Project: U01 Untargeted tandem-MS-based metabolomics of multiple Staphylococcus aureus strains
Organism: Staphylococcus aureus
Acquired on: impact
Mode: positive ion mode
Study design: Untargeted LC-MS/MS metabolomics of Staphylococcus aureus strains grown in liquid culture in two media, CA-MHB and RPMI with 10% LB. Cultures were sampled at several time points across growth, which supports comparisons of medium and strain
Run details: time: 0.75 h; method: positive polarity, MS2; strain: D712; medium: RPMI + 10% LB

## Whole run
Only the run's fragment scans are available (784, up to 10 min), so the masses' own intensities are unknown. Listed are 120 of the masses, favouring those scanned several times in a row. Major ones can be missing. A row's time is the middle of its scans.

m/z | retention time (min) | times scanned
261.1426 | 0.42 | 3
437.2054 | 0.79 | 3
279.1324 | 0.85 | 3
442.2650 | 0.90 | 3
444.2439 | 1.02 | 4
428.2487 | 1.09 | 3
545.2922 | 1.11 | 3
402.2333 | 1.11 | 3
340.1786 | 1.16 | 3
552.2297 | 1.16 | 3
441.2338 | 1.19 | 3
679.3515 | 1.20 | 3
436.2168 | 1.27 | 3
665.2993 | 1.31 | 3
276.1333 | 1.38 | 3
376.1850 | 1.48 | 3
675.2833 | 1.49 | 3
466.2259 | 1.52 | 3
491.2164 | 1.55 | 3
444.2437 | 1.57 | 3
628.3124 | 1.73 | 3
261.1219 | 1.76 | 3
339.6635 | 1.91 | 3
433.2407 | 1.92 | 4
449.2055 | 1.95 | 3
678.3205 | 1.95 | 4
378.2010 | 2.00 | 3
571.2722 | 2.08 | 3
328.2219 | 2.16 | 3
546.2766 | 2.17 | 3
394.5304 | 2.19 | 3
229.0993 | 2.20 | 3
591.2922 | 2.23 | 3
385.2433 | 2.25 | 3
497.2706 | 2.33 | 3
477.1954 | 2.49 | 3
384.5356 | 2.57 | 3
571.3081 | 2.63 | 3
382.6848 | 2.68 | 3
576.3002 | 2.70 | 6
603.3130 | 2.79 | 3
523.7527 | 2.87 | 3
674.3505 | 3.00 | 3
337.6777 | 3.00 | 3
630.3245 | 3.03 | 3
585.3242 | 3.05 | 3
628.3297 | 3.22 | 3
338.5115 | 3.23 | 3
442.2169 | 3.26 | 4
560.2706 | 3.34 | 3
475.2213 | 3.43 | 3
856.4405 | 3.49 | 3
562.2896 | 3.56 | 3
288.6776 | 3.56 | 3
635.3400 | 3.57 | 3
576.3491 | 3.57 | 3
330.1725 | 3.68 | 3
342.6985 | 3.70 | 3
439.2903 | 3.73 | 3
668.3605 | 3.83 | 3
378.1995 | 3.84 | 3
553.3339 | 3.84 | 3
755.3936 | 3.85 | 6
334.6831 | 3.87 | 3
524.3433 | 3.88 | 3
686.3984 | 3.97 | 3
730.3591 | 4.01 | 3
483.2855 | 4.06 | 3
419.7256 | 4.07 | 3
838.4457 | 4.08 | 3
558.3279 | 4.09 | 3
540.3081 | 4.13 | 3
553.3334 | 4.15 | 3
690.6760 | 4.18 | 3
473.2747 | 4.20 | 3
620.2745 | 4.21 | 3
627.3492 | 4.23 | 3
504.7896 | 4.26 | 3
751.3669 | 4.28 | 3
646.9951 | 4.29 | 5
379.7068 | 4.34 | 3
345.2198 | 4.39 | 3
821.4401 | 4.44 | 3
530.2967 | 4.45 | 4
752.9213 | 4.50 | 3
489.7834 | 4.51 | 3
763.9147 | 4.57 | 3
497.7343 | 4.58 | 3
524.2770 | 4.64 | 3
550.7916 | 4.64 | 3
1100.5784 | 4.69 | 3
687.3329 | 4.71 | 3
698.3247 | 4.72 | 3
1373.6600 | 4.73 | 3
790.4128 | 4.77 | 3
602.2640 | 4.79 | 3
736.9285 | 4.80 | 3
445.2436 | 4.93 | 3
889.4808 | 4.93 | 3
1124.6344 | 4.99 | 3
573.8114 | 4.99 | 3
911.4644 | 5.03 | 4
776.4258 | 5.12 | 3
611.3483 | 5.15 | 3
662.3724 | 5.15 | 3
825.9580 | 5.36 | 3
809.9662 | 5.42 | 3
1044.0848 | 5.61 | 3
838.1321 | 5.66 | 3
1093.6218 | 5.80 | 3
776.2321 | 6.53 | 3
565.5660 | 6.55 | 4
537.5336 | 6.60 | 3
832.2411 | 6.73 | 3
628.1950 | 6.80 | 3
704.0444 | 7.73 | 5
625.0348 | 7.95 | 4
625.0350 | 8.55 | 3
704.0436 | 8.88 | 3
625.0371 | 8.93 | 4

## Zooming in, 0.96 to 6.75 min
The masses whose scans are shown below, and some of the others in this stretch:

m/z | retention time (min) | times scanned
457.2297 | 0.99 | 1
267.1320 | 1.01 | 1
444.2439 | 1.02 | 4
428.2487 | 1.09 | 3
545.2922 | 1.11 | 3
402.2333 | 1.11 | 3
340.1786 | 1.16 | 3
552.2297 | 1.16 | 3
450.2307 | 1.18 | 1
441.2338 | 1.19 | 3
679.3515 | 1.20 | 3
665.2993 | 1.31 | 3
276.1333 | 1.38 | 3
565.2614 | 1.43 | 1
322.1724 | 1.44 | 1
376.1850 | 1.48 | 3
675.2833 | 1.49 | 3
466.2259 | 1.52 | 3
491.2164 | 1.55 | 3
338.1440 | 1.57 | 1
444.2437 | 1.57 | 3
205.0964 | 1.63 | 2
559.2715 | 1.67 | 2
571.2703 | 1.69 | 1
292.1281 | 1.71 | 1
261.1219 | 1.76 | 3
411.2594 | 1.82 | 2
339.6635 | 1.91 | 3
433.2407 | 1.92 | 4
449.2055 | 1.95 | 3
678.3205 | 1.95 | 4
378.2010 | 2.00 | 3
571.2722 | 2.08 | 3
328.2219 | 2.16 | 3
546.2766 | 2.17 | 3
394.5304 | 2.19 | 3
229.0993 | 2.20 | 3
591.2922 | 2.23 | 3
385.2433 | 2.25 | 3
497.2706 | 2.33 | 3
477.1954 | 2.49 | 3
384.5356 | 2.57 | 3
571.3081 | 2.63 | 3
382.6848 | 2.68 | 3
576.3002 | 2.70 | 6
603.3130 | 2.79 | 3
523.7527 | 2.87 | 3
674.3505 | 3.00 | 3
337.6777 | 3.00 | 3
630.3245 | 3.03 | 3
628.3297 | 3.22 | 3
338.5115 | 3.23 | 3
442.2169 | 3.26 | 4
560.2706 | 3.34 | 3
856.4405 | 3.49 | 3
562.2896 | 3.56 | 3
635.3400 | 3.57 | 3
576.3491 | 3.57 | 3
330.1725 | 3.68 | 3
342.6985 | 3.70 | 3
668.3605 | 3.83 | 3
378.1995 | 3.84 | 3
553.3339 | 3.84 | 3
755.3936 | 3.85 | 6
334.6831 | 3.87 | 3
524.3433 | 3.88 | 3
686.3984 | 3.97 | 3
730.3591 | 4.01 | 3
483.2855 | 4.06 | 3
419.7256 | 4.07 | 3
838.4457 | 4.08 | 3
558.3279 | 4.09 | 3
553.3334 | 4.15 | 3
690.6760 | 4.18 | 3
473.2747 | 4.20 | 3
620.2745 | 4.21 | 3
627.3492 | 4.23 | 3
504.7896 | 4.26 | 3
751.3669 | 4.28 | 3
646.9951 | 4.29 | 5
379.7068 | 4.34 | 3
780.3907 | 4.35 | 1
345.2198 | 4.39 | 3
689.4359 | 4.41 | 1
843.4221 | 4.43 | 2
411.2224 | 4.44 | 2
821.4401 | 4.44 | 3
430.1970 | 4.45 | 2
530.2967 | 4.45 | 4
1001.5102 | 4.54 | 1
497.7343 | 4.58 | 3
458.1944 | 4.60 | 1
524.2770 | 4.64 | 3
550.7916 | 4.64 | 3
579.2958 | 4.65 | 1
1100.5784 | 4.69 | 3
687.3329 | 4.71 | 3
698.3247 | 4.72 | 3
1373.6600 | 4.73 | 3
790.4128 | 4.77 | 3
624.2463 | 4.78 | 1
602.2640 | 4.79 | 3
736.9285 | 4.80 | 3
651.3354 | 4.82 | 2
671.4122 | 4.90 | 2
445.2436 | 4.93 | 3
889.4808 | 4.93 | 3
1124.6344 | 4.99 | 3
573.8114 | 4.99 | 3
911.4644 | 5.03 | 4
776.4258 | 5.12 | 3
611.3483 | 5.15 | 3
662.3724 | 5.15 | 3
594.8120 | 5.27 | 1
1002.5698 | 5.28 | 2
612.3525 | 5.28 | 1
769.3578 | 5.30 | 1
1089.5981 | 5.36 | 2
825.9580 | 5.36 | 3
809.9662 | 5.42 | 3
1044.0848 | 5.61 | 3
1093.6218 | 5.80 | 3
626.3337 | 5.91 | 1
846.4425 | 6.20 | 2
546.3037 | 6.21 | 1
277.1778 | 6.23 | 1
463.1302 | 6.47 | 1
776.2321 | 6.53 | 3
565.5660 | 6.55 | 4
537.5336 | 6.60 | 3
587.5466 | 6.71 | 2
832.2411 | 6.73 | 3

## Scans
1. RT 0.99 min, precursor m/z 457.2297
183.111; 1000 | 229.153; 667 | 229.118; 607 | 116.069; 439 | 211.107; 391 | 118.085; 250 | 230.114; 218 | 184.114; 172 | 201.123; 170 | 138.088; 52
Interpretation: Best ion formula, uncertain: C20H33N4O8+. Another ion of the same compound would help confirm this. Confidence 0.83.
Assigned peaks: 116.069 = C5H10NO2+; 118.085 = C5H12NO2+; 138.088 = C3H12N3O3+; 183.111 = C9H15N2O2+; 201.123 = C9H17N2O3+; 211.107 = C10H15N2O3+; 229.118 = C10H17N2O4+; 229.153 = C11H21N2O3+

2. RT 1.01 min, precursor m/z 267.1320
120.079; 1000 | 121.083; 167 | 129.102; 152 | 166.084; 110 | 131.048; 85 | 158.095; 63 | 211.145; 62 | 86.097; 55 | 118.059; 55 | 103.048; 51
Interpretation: Likely formula C13H18N2O4 ([M+H]+, ion C13H19N2O4+). This scan alone may not settle the call. Confidence 0.79.
Assigned peaks: 86.097 = C5H12N+; 103.048 = C3H7N2O2+; 120.079 = C8H10N+; 129.102 = C6H13N2O+; 131.048 = C9H7O+; 158.095 = C11H12N+; 166.084 = C9H12NO2+

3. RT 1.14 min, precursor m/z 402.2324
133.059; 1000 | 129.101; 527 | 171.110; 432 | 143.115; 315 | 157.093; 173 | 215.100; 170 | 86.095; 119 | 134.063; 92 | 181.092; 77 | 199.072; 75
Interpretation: Likely formula C17H31N5O6 ([M+H]+, ion C17H32N5O6+). This scan alone may not settle the call. Confidence 0.93.
Assigned peaks: 86.095 = C5H12N+; 129.101 = C6H13N2O+; 181.092 = C4H13N4O4+; 199.072 = C8H11N2O4+; 215.100 = C9H15N2O4+

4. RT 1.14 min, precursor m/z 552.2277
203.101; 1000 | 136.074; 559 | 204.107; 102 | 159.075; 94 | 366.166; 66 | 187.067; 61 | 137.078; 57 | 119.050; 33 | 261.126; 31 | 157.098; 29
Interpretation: Tentatively CC(NC(=O)C(N)CC(=O)O)C(=O)NC(Cc1ccc(O)cc1)C(=O)N1CCCC1C(=O)NC(CO)C(=O)O or a related isomer (C24H33N5O10, [M+H]+). Confidence 0.55. Likely class: Polypeptides.
Assigned peaks: 136.074 = C8H10NO+; 159.075 = C6H11N2O3+; 203.101 = C8H15N2O4+

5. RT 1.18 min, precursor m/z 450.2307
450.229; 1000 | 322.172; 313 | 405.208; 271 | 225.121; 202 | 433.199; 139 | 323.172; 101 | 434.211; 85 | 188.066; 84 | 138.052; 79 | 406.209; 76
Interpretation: Likely formula C19H33N5O6 ([M+Na]+, ion C19H33N5NaO6+). This scan alone may not settle the call. Confidence 0.91.
Assigned peaks: 138.052 = C5H9NNaO2+; 405.208 = C18H30N4NaO5+ loss of CH3NO; 450.229 = precursor
Structure candidates for C19H33N5O6 [M+Na]+, most likely first: CC(C)CC(NC(=O)C(C)N)C(=O)N1CCCC1C(=O)NC(CCC(N)=O)C(=O)O (in silico): 0.12; CCC(C)C(NC(=O)C(C)N)C(=O)N1CCCC1C(=O)NC(CCC(N)=O)C(=O)O (in silico): 0.04; none of these: 0.84

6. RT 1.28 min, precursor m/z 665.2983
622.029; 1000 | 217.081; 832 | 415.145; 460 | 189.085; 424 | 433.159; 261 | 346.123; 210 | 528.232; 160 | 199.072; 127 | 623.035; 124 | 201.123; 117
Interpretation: Likely formula C26H44N6O14 ([M+H]+, ion C26H45N6O14+). Confidence 0.93.
Assigned peaks: 199.072 = C9H7N6+; 201.123 = C9H17N2O3+

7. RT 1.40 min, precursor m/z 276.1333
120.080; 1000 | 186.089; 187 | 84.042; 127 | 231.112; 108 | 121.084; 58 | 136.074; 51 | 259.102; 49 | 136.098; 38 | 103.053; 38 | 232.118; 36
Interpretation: Tentatively Cyclo(S-Phe-S-Gln), NC(=O)CCC1NC(=O)C(Cc2ccccc2)NC1=O or a related isomer (C14H17N3O3, [M+H]+). Confidence 0.64.
Assigned peaks: 120.080 = C8H10N+; 136.074 = C8H10NO+; 186.089 = C12H12NO+ loss of C2H6N2O2; 231.112 = C13H15N2O2+ loss of CH3NO

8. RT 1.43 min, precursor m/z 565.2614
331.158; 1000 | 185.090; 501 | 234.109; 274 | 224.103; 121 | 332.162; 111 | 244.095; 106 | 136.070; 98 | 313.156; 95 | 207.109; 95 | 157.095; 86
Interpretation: Likely formula C25H36N6O9 ([M+H]+, ion C25H37N6O9+). Confidence 0.82.
Assigned peaks: 136.070 = C3H10N3O3+; 207.109 = C6H15N4O4+; 244.095 = C14H14NO3+
Structure candidates for C25H36N6O9 [M+H]+, most likely first: CC(N)C(=O)NC(Cc1ccc(O)cc1)C(=O)N1CCCC1C(=O)NC(CO)C(=O)NCC(=O)NC(C)C(=O)O (in silico): 0.11; none of these: 0.89

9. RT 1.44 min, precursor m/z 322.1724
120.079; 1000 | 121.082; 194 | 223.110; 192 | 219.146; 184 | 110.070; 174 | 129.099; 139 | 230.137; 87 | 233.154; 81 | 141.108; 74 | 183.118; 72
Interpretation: Best ion formula, uncertain: C14H25N3NaO4+. The call may need more than this one scan. Confidence 0.58.
Assigned peaks: 110.070 = C5H8N3+; 120.079 = C8H10N+

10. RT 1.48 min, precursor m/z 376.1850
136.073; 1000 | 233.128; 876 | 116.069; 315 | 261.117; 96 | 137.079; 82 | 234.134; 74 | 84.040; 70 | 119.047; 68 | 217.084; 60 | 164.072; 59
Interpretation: Tentatively Pro-Tyr-Pro, O=C(NC(Cc1ccc(O)cc1)C(=O)N1CCCC1C(=O)O)C1CCCN1 or a related isomer (C19H25N3O5, [M+H]+). Confidence 0.59.
Assigned peaks: 116.069 = C5H10NO2+; 217.084 = C13H13O3+; 233.128 = C13H17N2O2+

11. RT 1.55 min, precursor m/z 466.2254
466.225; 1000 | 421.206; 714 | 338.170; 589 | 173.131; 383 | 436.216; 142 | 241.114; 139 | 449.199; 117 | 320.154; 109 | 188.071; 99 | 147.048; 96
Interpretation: Likely formula C19H33N5O7 ([M+Na]+, ion C19H33N5NaO7+). This scan alone may not settle the call. Confidence 0.92.
Assigned peaks: 173.131 = C13H17+; 338.170 = C16H24N3O5+; 421.206 = C18H30N4NaO6+ loss of CH3NO; 436.216 = C18H31N5NaO6+ loss of CH2O; 449.199 = C19H30N4NaO7+ loss of NH3; 466.225 = precursor

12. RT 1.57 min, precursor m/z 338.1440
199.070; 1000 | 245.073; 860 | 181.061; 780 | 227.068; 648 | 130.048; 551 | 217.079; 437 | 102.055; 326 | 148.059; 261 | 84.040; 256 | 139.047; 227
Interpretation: By mass alone: 102.055 C4H8NO2+.

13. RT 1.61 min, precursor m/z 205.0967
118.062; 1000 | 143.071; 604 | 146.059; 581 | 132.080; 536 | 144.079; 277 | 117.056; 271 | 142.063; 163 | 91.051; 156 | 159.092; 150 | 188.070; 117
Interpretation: Tentatively Tryptophan, NC(Cc1c[nH]c2ccccc12)C(=O)O (C11H12N2O2, [M+H]+). Confidence 0.70.
Assigned peaks: 132.080 = C9H10N+ loss of C2H3NO2; 142.063 = C10H8N+ loss of CH5NO2; 144.079 = C10H10N+ loss of CH3NO2; 146.059 = C9H8NO+ loss of C2H5NO; 159.092 = C10H11N2+ loss of CH2O2; 188.070 = C11H10NO2+ loss of NH3
Structure candidates for C11H12N2O2 [M+H]+, most likely first: Tryptophan, NC(Cc1c[nH]c2ccccc12)C(=O)O: 0.70; none of these: 0.30

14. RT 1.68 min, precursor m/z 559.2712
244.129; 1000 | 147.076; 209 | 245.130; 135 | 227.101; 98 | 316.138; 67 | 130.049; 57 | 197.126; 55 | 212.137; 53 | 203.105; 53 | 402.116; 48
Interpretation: Likely formula C23H38N6O10 ([M+H]+, ion C23H39N6O10+). This scan alone may not settle the call. Confidence 0.90.
Assigned peaks: 130.049 = C5H8NO3+; 147.076 = C5H11N2O3+; 197.126 = C10H17N2O2+; 203.105 = C13H15O2+; 244.129 = C10H18N3O4+; 316.138 = C14H22NO7+

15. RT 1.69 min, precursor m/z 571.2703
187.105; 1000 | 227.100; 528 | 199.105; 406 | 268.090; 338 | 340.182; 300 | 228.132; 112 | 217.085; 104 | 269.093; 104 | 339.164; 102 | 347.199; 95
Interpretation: Best ion formula, uncertain: C24H39N6O10+. Confidence 0.59.
Assigned peaks: 217.085 = C13H13O3+; 340.182 = C11H26N5O7+; 347.199 = C13H27N6O5+

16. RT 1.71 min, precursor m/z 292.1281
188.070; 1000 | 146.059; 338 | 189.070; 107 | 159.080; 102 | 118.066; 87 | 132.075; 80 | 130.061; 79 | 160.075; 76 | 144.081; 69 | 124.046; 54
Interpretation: Tentatively NC(CO)C(=O)NC(Cc1c[nH]c2ccccc12)C(=O)O or a related isomer (C14H17N3O4, [M+H]+). Confidence 0.64.
Assigned peaks: 118.066 = C8H8N+; 130.061 = C4H8N3O2+; 132.075 = C4H10N3O2+; 144.081 = C10H10N+; 146.059 = C9H8NO+; 159.080 = C11H11O+; 160.075 = C10H10NO+; 188.070 = C11H10NO2+

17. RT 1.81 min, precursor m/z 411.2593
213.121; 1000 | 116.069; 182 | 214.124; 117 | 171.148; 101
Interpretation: [M+H]+ of C20H34N4O5; probably CC(C)C(N)C(=O)NC(C(=O)N1CCCC1C(=O)N1CCCC1C(=O)O)C(C)C or a near isomer. Confidence 0.78.
Assigned peaks: 116.069 = C5H10NO2+; 171.148 = C9H19N2O+; 213.121 = C10H17N2O3+

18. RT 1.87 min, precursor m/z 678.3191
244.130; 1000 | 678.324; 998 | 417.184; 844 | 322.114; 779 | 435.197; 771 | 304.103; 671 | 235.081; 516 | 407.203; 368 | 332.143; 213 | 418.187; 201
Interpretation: Best ion formula, uncertain: C29H44N9O10+. Confidence 0.61.

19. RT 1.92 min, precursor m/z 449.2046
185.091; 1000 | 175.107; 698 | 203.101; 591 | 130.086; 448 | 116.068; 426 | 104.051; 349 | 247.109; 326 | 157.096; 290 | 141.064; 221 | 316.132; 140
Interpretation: Tentatively CSCCC(NC(=O)C(NC(=O)C(N)C(C)O)C(C)O)C(=O)N1CCCC1C(=O)O or a related isomer (C18H32N4O7S, [M+H]+). Confidence 0.59.
Assigned peaks: 104.051 = C4H10NS+; 130.086 = C6H12NO2+; 141.064 = C6H9N2O2+; 157.096 = C7H13N2O2+; 175.107 = C7H15N2O3+; 185.091 = C8H13N2O3+; 203.101 = C8H15N2O4+; 247.109 = C10H19N2O3S+; 316.132 = C13H22N3O4S+

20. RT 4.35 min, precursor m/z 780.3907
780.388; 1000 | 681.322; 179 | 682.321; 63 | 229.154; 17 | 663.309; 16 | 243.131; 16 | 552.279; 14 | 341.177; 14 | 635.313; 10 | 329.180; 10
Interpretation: Likely formula C37H55N7O10 ([M+Na]+, ion C37H55N7NaO10+). Another ion of the same compound would help confirm this. Confidence 0.81.

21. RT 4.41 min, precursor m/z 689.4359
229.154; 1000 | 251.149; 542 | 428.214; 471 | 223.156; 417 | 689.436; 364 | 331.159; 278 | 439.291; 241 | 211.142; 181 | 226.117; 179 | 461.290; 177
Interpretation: Tentatively CC(C)CC(N)C(=O)NC(Cc1cnc[nH]1)C(=O)NC(CC(C)C)C(=O)N1CCCC1C(=O)NC(CC(C)C)C(=O)N1CCCC1C(=O)O or a related isomer (C34H56N8O7, [M+H]+). Confidence 0.52.
Assigned peaks: 211.142 = C11H19N2O2+; 226.117 = C10H16N3O3+; 229.154 = C11H21N2O3+; 689.436 = precursor
Structure candidates for C34H56N8O7 [M+H]+, most likely first: CC(C)CC(N)C(=O)NC(Cc1cnc[nH]1)C(=O)NC(CC(C)C)C(=O)N1CCCC1C(=O)NC(CC(C)C)C(=O)N1CCCC1C(=O)O: 0.07; CC(C)CC(NC(=O)C1CCCN1C(=O)C(CC(C)C)NC(=O)C1CCCN1C(=O)C(CC(C)C)NC(=O)C(N)Cc1cnc[nH]1)C(=O)O: 0.04; none of these: 0.89

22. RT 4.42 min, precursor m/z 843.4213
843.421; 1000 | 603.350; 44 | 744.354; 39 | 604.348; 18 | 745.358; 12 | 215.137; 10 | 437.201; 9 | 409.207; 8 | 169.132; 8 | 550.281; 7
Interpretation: Likely formula C38H60N8O12 ([M+Na]+, ion C38H60N8NaO12+). Another ion of the same compound would help confirm this. Confidence 0.87.
Assigned peaks: 169.132 = C9H17N2O+; 843.421 = precursor

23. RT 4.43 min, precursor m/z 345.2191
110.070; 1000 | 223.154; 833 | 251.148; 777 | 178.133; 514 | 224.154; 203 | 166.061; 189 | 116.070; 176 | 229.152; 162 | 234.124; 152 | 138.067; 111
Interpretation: Reads as magnesium adduct ion (MgC13H34N2O5Na+). Confidence 0.51.

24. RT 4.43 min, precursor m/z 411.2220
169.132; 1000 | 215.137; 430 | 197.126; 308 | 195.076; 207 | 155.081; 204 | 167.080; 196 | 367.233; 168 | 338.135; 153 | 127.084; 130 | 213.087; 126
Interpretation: Likely Famitinib, CCN(CC)CCN1CCc2[nH]c(C=C3C(=O)Nc4ccc(F)cc43)c(C)c2C1=O (C23H27FN4O2, [M+H]+). This scan alone may not settle the call. Confidence 0.74.
Assigned peaks: 155.081 = C7H11N2O2+; 167.080 = C8H11N2O2+; 169.132 = C9H17N2O+; 197.126 = C10H17N2O2+
Structure candidates for C23H27FN4O2 [M+H]+, most likely first: Famitinib, CCN(CC)CCN1CCc2[nH]c(C=C3C(=O)Nc4ccc(F)cc43)c(C)c2C1=O: 0.74; none of these: 0.26

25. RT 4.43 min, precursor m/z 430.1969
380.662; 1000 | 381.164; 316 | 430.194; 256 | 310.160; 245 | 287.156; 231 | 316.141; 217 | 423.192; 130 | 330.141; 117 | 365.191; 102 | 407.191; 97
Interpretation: Not annotated.

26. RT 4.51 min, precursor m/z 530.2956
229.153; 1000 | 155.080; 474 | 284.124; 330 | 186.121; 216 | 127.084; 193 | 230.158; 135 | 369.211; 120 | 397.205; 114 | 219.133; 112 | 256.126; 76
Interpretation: Tentatively CCC(C)C(NC(=O)C1CCCN1C(=O)C(Cc1ccccc1)NC(=O)C1CCCN1C(=O)CN)C(=O)O or a related isomer (C27H39N5O6, [M+H]+). Confidence 0.52.
Assigned peaks: 155.080 = C7H11N2O2+; 186.121 = C8H16N3O2+; 219.133 = C9H19N2O4+; 229.153 = C11H21N2O3+; 284.124 = C12H18N3O5+; 369.211 = C17H29N4O5+; 397.205 = C18H29N4O6+
Structure candidates for C27H39N5O6 [M+H]+, most likely first: CCC(C)C(NC(=O)C1CCCN1C(=O)C(Cc1ccccc1)NC(=O)C1CCCN1C(=O)CN)C(=O)O: 0.29; CC(C)CC(NC(=O)C1CCCN1C(=O)C(Cc1ccccc1)NC(=O)C1CCCN1C(=O)CN)C(=O)O: 0.17; none of these: 0.54

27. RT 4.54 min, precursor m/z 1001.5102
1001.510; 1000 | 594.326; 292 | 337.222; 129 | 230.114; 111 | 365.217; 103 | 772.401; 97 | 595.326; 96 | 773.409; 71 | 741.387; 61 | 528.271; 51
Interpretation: Tentatively CCC(C)C(NC(=O)C1CCCN1C(=O)CNC(=O)C1CCCN1C(=O)C(Cc1ccccc1)NC(=O)C1CCCN1C(=O)C(N)Cc1ccc(O)cc1)C(=O)N1CCCC1C(=O)NC(CC(N)=O)C(=O)O or a related isomer (C50H68N10O12, [M+H]+). Confidence 0.50.
Structure candidates for C50H68N10O12 [M+H]+, most likely first: CCC(C)C(NC(=O)C1CCCN1C(=O)CNC(=O)C1CCCN1C(=O)C(Cc1ccccc1)NC(=O)C1CCCN1C(=O)C(N)Cc1ccc(O)cc1)C(=O)N1CCCC1C(=O)NC(CC(N)=O)C(=O)O: 0.38; none of these: 0.62

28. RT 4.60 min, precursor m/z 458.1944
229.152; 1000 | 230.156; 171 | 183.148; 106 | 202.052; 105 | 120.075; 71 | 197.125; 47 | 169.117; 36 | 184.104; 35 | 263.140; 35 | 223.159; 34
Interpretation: Best ion formula, uncertain: C20H32N3O7S+. Confidence 0.60.
Assigned peaks: 120.075 = C3H10N3O2+; 183.148 = C10H19N2O+; 202.052 = C8H12NO3S+; 229.152 = C11H21N2O3+

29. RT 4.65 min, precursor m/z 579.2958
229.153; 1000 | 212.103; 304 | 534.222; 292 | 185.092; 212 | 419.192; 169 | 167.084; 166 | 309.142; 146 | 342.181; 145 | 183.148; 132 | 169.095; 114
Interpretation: Unknown.

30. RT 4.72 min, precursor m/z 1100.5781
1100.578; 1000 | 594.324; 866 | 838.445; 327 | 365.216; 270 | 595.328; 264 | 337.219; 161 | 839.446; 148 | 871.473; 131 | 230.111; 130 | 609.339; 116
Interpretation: The ion is C55H78N11O13+. Confidence 0.98.

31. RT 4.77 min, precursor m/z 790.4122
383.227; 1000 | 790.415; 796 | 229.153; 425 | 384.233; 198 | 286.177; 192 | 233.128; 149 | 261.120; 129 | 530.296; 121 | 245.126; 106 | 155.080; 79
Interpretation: [M+H]+ of C41H55N7O9; probably CCC(C)C(NC(=O)C1CCCN1C(=O)CNC(=O)C1CCCN1C(=O)C(Cc1ccccc1)NC(=O)C1CCCN1C(=O)C(N)Cc1ccc(O)cc1)C(=O)O or a near isomer. Confidence 0.71.
Assigned peaks: 155.080 = C7H11N2O2+; 229.153 = C11H21N2O3+; 233.128 = C13H17N2O2+; 245.126 = C14H17N2O2+; 790.415 = precursor

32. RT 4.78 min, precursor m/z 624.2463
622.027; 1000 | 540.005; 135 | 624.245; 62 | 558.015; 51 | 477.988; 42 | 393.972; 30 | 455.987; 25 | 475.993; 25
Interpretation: The ion is C29H39N5NaO7S+. Another ion of the same compound would help confirm this. Some main peaks are unassigned, so the spectrum may be mixed.

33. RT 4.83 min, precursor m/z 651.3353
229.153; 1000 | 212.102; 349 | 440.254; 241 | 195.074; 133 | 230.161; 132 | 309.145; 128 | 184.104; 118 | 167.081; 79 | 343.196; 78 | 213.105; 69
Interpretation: Likely formula C30H46N6O10 ([M+H]+, ion C30H47N6O10+). This scan alone may not settle the call. Confidence 0.91.
Assigned peaks: 167.081 = C8H11N2O2+; 212.102 = C9H14N3O3+; 229.153 = C11H21N2O3+; 230.161 = C9H20N5O2+

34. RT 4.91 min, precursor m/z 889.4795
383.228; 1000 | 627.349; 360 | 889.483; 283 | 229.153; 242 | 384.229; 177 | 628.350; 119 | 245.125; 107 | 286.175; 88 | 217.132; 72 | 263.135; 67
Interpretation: Tentatively CCC(C)C(NC(=O)C1CCCN1C(=O)CNC(=O)C1CCCN1C(=O)C(Cc1ccccc1)NC(=O)C1CCCN1C(=O)C(Cc1ccc(O)cc1)NC(=O)C(N)C(C)C)C(=O)O or a related isomer (C46H64N8O10, [M+H]+). Confidence 0.51. Likely class: Carboxylic acids and derivatives.
Assigned peaks: 217.132 = C13H17N2O+; 889.483 = precursor
Structure candidates for C46H64N8O10 [M+H]+, most likely first: CCC(C)C(NC(=O)C1CCCN1C(=O)CNC(=O)C1CCCN1C(=O)C(Cc1ccccc1)NC(=O)C1CCCN1C(=O)C(Cc1ccc(O)cc1)NC(=O)C(N)C(C)C)C(=O)O: 0.38; none of these: 0.62

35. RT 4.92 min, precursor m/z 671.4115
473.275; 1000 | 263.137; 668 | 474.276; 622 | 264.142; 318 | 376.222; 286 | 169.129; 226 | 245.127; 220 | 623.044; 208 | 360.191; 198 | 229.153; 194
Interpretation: Best ion formula, uncertain: C35H55N6O7+. Confidence 0.62.
Assigned peaks: 229.153 = C11H21N2O3+; 245.127 = C14H17N2O2+; 263.137 = C14H19N2O3+; 360.191 = C19H26N3O4+; 473.275 = C25H37N4O5+

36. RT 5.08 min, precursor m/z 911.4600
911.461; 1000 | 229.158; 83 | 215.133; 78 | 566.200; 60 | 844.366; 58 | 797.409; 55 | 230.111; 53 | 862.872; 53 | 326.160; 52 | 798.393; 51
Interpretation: Likely formula C46H64N8O10 ([M+Na]+, ion C46H64N8NaO10+). Another ion of the same compound would help confirm this. Confidence 0.89.
Assigned peaks: 229.158 = C16H21O+; 911.461 = precursor

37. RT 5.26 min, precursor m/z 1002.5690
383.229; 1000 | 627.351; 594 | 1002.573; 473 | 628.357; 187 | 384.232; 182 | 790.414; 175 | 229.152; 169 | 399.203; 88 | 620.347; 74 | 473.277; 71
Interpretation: Likely formula C52H75N9O11 ([M+H]+, ion C52H76N9O11+). Confidence 0.88.

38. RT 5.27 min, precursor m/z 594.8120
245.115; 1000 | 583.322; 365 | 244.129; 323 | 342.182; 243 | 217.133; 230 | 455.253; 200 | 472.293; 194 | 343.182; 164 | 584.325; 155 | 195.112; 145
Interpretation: Not annotated.

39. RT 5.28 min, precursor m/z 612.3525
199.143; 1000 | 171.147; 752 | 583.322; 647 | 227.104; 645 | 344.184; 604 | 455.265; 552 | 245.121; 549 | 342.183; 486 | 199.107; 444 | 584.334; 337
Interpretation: No confident match or formula.

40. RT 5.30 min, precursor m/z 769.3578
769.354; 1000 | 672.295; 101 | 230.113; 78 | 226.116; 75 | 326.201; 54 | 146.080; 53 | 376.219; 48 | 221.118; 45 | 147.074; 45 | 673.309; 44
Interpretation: Likely formula C39H50N6O9 ([M+Na]+, ion C39H50N6NaO9+). Another ion of the same compound would help confirm this. Confidence 0.81.
Assigned peaks: 146.080 = C6H12NO3+; 221.118 = C13H17O3+; 769.354 = precursor

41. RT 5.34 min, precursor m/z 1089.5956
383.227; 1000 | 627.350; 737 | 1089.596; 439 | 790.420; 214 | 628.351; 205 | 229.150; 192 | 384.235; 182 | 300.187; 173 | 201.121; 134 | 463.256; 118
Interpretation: Likely formula C55H80N10O13 ([M+H]+, ion C55H81N10O13+). Confidence 0.90.
Structure candidates for C55H80N10O13 [M+H]+, most likely first: CCC(C)C(NC(=O)C1CCCN1C(=O)CNC(=O)C1CCCN1C(=O)C(Cc1ccccc1)NC(=O)C1CCCN1C(=O)C(Cc1ccc(O)cc1)NC(=O)C(NC(=O)C(CC(C)C)NC(=O)C(N)CO)C(C)C)C(=O)O: 0.50; none of these: 0.50

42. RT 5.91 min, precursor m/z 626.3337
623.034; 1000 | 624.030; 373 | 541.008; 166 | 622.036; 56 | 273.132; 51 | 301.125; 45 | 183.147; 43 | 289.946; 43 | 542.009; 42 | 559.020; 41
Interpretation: Best ion formula, uncertain: C31H44N7O7+. Some main peaks are unassigned, so the spectrum may be mixed.

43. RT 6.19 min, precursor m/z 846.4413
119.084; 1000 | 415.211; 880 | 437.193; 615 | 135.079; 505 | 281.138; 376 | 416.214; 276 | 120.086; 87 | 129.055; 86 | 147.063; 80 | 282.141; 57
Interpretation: Best ion formula, uncertain: C48H64NO12+. Another ion of the same compound would help confirm this. Confidence 0.68.
Assigned peaks: 119.084 = C9H11+; 135.079 = C9H11O+; 281.138 = C15H21O5+; 415.211 = C24H31O6+; 437.193 = C26H29O6+

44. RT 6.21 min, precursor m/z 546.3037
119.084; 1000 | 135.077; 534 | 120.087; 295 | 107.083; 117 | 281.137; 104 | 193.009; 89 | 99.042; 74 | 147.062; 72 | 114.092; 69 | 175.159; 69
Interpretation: By mass alone: 114.092 C6H12NO+.

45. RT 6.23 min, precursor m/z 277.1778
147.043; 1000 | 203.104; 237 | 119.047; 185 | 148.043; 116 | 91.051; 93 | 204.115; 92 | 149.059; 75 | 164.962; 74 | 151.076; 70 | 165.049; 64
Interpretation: Ranked ion formulas (unconfirmed): C17H25O3+, score 0.35.

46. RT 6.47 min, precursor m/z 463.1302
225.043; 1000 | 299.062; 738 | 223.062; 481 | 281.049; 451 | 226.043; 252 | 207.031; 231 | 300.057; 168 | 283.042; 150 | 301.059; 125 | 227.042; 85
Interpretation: Unassigned.

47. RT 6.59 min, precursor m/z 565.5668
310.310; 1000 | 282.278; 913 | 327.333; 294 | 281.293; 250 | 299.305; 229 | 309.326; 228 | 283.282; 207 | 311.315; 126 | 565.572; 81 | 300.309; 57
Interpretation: [M+H]+ of C36H72N2O2; probably N-[2-(hexadecanoylamino)ethyl]octadecanamide, CCCCCCCCCCCCCCCCCC(=O)NCCNC(=O)CCCCCCCCCCCCCCC or a near isomer. Confidence 0.73. Likely class: Fatty Acyls.
Assigned peaks: 281.293 = C18H37N2+; 282.278 = C18H36NO+; 299.305 = C18H39N2O+; 309.326 = C20H41N2+; 310.310 = C20H40NO+; 327.333 = C20H43N2O+

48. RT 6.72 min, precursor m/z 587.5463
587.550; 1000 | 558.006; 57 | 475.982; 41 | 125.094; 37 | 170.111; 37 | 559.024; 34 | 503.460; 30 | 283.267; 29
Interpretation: The ion is C36H72N2NaO2+. Another ion of the same compound would help confirm this.

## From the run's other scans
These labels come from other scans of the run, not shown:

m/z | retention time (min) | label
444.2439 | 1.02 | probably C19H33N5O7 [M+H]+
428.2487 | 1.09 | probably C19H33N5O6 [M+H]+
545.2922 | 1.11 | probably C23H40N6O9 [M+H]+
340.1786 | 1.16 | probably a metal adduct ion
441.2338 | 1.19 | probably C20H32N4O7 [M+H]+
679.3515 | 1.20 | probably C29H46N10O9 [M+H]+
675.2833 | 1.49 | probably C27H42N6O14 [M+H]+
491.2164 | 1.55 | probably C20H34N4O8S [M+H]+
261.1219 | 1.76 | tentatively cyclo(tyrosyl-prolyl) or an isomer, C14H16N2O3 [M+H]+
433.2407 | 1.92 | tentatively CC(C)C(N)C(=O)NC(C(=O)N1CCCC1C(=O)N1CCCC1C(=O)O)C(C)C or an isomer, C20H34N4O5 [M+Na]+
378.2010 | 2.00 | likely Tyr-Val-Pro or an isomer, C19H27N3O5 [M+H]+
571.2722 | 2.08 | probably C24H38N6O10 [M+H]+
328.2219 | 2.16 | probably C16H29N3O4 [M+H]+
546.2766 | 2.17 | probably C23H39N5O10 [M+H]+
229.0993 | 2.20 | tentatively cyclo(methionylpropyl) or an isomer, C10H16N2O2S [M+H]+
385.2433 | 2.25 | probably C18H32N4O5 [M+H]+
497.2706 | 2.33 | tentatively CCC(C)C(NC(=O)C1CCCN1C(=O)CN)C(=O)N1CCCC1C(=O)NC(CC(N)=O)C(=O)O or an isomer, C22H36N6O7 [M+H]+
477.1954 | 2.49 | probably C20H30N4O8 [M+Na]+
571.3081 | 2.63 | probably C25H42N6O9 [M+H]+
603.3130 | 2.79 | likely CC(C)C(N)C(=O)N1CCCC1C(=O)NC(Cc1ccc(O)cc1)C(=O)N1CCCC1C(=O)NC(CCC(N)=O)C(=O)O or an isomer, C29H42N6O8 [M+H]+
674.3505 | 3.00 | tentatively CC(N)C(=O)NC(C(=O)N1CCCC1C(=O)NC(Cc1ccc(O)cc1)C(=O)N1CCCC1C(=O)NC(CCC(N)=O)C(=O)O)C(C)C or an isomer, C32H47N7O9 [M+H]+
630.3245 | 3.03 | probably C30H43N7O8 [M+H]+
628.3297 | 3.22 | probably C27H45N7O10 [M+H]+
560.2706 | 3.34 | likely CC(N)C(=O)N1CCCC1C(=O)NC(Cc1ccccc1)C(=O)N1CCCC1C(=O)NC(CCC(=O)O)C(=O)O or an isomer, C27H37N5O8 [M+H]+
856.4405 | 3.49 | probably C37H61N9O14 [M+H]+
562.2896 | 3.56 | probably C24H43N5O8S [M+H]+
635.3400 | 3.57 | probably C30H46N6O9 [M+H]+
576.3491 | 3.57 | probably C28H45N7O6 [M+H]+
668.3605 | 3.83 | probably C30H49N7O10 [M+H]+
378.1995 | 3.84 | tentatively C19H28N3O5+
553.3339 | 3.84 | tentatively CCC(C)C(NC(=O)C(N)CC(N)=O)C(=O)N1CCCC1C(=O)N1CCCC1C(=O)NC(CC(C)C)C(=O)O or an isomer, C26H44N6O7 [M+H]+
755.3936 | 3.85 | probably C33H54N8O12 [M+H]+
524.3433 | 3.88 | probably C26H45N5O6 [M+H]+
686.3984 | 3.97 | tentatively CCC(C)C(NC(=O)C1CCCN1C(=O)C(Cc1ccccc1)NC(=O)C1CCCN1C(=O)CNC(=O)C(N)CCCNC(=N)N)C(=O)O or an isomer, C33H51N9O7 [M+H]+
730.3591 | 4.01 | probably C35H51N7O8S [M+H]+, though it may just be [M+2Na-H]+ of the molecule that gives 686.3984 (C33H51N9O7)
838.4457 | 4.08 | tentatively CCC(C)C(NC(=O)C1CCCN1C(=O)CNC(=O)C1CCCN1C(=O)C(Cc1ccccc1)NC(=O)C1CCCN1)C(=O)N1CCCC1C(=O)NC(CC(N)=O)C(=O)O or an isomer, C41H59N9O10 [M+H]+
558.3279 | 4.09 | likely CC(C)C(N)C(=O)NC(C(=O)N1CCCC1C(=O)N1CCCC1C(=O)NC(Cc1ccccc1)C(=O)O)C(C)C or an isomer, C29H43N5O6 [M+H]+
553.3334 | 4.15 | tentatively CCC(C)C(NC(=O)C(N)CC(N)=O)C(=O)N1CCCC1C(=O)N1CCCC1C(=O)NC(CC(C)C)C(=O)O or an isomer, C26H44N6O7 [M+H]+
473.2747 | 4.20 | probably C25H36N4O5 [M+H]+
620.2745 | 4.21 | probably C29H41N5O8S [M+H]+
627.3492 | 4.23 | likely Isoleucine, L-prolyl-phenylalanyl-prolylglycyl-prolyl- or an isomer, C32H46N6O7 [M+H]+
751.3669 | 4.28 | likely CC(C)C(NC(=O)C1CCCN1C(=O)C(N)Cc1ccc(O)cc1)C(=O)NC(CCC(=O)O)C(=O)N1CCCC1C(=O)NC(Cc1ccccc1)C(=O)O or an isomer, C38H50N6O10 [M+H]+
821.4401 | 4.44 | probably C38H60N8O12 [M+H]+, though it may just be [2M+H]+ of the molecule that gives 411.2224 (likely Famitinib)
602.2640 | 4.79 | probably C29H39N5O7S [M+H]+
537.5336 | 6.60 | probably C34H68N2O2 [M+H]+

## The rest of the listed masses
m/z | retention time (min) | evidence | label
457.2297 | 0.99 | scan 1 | tentatively C20H33N4O8+
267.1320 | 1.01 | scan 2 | probably C13H18N2O4 [M+H]+
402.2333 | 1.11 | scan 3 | probably C17H31N5O6 [M+H]+
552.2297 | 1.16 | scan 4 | tentatively CC(NC(=O)C(N)CC(=O)O)C(=O)NC(Cc1ccc(O)cc1)C(=O)N1CCCC1C(=O)NC(CO)C(=O)O or an isomer, C24H33N5O10 [M+H]+
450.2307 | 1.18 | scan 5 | probably C19H33N5O6 [M+Na]+
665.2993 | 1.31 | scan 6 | probably C26H44N6O14 [M+H]+
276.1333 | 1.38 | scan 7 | tentatively Cyclo(S-Phe-S-Gln) or an isomer, C14H17N3O3 [M+H]+
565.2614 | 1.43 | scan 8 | probably C25H36N6O9 [M+H]+
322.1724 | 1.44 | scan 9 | tentatively C14H25N3NaO4+
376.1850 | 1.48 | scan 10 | tentatively Pro-Tyr-Pro or an isomer, C19H25N3O5 [M+H]+
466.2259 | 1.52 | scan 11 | probably C19H33N5O7 [M+Na]+
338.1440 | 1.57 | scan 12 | unknown
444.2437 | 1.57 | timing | probably [M+H]+ of the molecule that gives 466.2259 (C19H33N5O7)
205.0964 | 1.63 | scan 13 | tentatively Tryptophan, C11H12N2O2 [M+H]+
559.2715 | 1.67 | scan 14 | probably C23H38N6O10 [M+H]+
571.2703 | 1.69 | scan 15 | tentatively C24H39N6O10+
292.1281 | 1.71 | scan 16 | tentatively NC(CO)C(=O)NC(Cc1c[nH]c2ccccc12)C(=O)O or an isomer, C14H17N3O4 [M+H]+
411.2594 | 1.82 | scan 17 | likely CC(C)C(N)C(=O)NC(C(=O)N1CCCC1C(=O)N1CCCC1C(=O)O)C(C)C or an isomer, C20H34N4O5 [M+H]+
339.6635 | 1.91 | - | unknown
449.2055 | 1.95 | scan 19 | tentatively CSCCC(NC(=O)C(NC(=O)C(N)C(C)O)C(C)O)C(=O)N1CCCC1C(=O)O or an isomer, C18H32N4O7S [M+H]+
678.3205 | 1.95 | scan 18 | tentatively C29H44N9O10+
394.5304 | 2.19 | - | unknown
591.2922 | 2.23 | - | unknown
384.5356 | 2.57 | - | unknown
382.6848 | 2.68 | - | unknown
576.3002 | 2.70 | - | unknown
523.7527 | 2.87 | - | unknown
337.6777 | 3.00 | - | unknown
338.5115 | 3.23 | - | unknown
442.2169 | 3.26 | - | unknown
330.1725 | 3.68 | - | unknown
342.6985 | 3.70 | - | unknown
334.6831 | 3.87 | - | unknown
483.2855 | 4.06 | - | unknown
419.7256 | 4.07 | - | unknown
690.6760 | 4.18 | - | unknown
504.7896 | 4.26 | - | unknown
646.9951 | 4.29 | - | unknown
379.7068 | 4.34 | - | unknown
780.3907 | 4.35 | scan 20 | probably C37H55N7O10 [M+Na]+
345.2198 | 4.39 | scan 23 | probably a magnesium adduct ion
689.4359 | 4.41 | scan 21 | tentatively CC(C)CC(N)C(=O)NC(Cc1cnc[nH]1)C(=O)NC(CC(C)C)C(=O)N1CCCC1C(=O)NC(CC(C)C)C(=O)N1CCCC1C(=O)O or an isomer, C34H56N8O7 [M+H]+
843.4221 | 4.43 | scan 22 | probably C38H60N8O12 [M+Na]+
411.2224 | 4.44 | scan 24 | likely Famitinib, C23H27FN4O2 [M+H]+
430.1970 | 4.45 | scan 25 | unknown
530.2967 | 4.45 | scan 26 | tentatively CCC(C)C(NC(=O)C1CCCN1C(=O)C(Cc1ccccc1)NC(=O)C1CCCN1C(=O)CN)C(=O)O or an isomer, C27H39N5O6 [M+H]+
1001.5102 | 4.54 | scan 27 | tentatively CCC(C)C(NC(=O)C1CCCN1C(=O)CNC(=O)C1CCCN1C(=O)C(Cc1ccccc1)NC(=O)C1CCCN1C(=O)C(N)Cc1ccc(O)cc1)C(=O)N1CCCC1C(=O)NC(CC(N)=O)C(=O)O or an isomer, C50H68N10O12 [M+H]+
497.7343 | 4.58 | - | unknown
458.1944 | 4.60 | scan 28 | tentatively C20H32N3O7S+
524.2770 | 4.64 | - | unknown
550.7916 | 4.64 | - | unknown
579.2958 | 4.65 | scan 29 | unknown
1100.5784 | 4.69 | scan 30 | C55H78N11O13+
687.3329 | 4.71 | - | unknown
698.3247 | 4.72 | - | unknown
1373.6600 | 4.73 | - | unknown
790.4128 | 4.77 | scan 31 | likely CCC(C)C(NC(=O)C1CCCN1C(=O)CNC(=O)C1CCCN1C(=O)C(Cc1ccccc1)NC(=O)C1CCCN1C(=O)C(N)Cc1ccc(O)cc1)C(=O)O or an isomer, C41H55N7O9 [M+H]+
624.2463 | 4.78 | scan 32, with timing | probably [M+Na]+ of the molecule that gives 602.2640 (C29H39N5O7S)
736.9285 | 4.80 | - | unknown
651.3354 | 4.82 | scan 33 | probably C30H46N6O10 [M+H]+
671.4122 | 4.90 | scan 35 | tentatively C35H55N6O7+
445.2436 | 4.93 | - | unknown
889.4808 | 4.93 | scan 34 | tentatively CCC(C)C(NC(=O)C1CCCN1C(=O)CNC(=O)C1CCCN1C(=O)C(Cc1ccccc1)NC(=O)C1CCCN1C(=O)C(Cc1ccc(O)cc1)NC(=O)C(N)C(C)C)C(=O)O or an isomer, C46H64N8O10 [M+H]+
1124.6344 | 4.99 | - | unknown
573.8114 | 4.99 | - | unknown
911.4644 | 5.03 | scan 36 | probably C46H64N8O10 [M+Na]+
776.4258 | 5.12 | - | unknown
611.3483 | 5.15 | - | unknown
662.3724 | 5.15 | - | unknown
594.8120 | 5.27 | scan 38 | unknown
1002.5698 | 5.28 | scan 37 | probably C52H75N9O11 [M+H]+
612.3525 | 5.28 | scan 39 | unknown
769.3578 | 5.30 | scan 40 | probably C39H50N6O9 [M+Na]+
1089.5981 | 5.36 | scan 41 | probably C55H80N10O13 [M+H]+
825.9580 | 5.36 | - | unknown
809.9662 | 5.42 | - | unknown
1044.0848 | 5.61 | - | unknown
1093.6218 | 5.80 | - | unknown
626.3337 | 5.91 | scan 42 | tentatively C31H44N7O7+ (the spectrum may be mixed)
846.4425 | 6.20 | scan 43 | tentatively C48H64NO12+
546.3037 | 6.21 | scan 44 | unknown
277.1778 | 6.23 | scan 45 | unknown
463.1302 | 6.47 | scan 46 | unknown
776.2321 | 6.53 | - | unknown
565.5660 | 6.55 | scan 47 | likely N-[2-(hexadecanoylamino)ethyl]octadecanamide or an isomer, C36H72N2O2 [M+H]+, usually a lab contaminant
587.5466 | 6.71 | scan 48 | probably C36H72N2NaO2+
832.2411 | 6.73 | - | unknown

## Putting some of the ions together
- At 1.52 min, 2 masses probably come from one molecule, C19H33N5O7: 466.2259 [M+Na]+ and 444.2437 [M+H]+.
- At 4.79 min, 2 masses probably come from one molecule, C29H39N5O7S: 602.2640 [M+H]+ and 624.2463 [M+Na]+.